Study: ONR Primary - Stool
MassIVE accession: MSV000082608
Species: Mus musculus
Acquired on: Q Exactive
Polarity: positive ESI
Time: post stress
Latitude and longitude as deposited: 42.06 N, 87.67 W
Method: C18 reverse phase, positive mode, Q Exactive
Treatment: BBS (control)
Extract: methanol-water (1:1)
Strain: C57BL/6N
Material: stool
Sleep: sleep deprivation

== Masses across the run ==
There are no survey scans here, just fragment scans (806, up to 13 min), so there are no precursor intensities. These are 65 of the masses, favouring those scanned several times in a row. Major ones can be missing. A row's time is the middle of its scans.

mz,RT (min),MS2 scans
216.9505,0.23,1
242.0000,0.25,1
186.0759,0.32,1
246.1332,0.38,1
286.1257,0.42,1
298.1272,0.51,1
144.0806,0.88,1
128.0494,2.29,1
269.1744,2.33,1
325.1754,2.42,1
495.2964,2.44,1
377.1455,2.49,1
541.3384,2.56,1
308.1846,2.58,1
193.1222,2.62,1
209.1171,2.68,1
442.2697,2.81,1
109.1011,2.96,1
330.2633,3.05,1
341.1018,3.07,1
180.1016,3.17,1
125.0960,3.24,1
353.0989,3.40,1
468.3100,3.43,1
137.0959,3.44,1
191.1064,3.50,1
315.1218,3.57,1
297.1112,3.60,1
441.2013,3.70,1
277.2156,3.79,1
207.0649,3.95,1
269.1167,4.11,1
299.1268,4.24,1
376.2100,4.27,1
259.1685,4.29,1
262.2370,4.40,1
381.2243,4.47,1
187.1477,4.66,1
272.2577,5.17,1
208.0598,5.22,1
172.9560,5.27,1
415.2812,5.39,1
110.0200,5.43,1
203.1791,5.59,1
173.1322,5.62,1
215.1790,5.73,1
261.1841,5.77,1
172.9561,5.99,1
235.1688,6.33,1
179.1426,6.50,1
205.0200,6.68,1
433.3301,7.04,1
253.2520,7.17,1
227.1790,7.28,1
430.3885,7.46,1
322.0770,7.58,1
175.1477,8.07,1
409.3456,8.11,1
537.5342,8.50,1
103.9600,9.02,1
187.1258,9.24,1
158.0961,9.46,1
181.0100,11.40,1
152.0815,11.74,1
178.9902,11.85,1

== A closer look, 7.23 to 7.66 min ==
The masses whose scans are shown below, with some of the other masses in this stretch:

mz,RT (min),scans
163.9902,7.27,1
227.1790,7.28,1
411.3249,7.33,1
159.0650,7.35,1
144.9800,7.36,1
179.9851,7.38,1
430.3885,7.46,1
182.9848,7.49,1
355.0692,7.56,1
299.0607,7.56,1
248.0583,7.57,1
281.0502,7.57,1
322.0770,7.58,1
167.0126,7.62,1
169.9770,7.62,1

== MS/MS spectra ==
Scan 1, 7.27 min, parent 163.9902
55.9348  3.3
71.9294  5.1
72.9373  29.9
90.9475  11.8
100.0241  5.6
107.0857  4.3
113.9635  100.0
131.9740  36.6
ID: Reads as inorganic or metal-containing ion. (p = 0.80)

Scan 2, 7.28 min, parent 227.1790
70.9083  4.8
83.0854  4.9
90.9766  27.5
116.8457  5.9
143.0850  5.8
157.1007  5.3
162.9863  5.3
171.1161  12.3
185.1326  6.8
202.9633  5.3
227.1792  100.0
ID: Tentative composition C17H23+.

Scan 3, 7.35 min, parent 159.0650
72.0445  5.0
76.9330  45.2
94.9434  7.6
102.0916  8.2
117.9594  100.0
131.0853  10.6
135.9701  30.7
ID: Reads as inorganic or metal-containing ion. (p = 0.80)

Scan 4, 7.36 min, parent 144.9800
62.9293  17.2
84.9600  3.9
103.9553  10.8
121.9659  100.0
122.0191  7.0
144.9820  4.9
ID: Reads as inorganic or metal-containing ion. (p = 0.80)

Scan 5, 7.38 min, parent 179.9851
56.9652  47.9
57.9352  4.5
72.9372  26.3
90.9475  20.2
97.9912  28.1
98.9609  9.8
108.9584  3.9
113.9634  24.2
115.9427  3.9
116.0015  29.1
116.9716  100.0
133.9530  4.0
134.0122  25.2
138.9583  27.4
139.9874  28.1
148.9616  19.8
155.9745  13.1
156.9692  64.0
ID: Reads as inorganic or metal-containing ion. (p = 0.80)

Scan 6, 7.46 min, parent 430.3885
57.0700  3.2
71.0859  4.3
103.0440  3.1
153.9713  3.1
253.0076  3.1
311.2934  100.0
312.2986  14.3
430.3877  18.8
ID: Tentative composition C25H52NO4+. (p = 0.87).
Fragment ions: 430.3877 = C25H52NO4+ precursor | 311.2934 = C20H39O2+ (C5H13NO2 lost) | 71.0859 = C5H11+
Ranked candidates for C25H52NO4 [M]+: 0.45 bis(2-hydroxyethyl)-methyl-(2-octadecanoyloxyethyl)azanium, CCCCCCCCCCCCCCCCCC(=O)OCC[N+](C)(CCO)CCO | 0.55 none of these

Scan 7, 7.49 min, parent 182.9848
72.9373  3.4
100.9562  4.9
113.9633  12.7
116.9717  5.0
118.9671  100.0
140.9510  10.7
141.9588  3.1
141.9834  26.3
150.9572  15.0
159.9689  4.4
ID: Reads as inorganic or metal-containing ion. (p = 0.80)

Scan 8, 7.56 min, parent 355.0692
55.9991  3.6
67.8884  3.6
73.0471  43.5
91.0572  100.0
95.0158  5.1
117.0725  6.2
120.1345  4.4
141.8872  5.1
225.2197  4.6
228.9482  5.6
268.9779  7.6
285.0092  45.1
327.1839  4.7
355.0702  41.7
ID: Reads as siloxane background ion. (p = 0.95)

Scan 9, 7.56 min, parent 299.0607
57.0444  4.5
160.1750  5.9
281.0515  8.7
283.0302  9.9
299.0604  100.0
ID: Tentative composition C12H16N2O3PS+. A better scan would help confirm this. (p = 0.73).
Fragment ions: 299.0604 = C12H16N2O3PS+ precursor | 283.0302 = C11H12N2O3PS+ (CH4 lost) | 57.0444 = C2H5N2+

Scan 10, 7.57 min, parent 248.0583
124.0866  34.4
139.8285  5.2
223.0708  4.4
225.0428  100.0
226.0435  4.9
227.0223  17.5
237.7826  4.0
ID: Reads as siloxane background ion. (p = 0.95)

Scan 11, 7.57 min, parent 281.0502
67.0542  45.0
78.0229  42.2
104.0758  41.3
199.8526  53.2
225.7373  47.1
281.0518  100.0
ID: Tentative composition C12H14N2O2PS+. Another ion of the same compound would help confirm this.

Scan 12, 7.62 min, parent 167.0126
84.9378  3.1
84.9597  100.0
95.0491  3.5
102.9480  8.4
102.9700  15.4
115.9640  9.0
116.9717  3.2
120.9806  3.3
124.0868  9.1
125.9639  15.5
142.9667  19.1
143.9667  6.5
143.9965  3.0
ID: Reads as inorganic or metal-containing ion. (p = 0.80)

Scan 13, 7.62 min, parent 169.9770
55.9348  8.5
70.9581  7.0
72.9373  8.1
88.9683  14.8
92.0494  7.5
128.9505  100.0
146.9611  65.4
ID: Reads as inorganic or metal-containing ion. (p = 0.80)

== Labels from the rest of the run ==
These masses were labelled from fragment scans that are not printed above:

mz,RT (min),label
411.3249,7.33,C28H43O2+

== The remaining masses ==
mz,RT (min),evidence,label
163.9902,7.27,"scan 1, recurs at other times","probably an inorganic or metal-containing ion (perhaps background, or a peak's tail)"
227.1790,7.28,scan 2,tentatively C17H23+
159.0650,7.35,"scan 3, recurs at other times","probably an inorganic or metal-containing ion (perhaps background, or a peak's tail)"
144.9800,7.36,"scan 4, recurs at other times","probably an inorganic or metal-containing ion (perhaps background, or a peak's tail)"
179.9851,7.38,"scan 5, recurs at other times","probably an inorganic or metal-containing ion (perhaps background, or a peak's tail)"
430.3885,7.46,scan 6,tentatively C25H52NO4+
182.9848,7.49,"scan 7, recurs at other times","probably an inorganic or metal-containing ion (perhaps background, or a peak's tail)"
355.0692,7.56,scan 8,probably a siloxane background ion
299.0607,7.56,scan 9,tentatively C12H16N2O3PS+
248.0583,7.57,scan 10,probably a siloxane background ion
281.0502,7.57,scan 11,tentatively C12H14N2O2PS+
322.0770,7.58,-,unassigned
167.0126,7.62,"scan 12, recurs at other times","probably an inorganic or metal-containing ion (perhaps background, or a peak's tail)"
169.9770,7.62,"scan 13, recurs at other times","probably an inorganic or metal-containing ion (perhaps background, or a peak's tail)"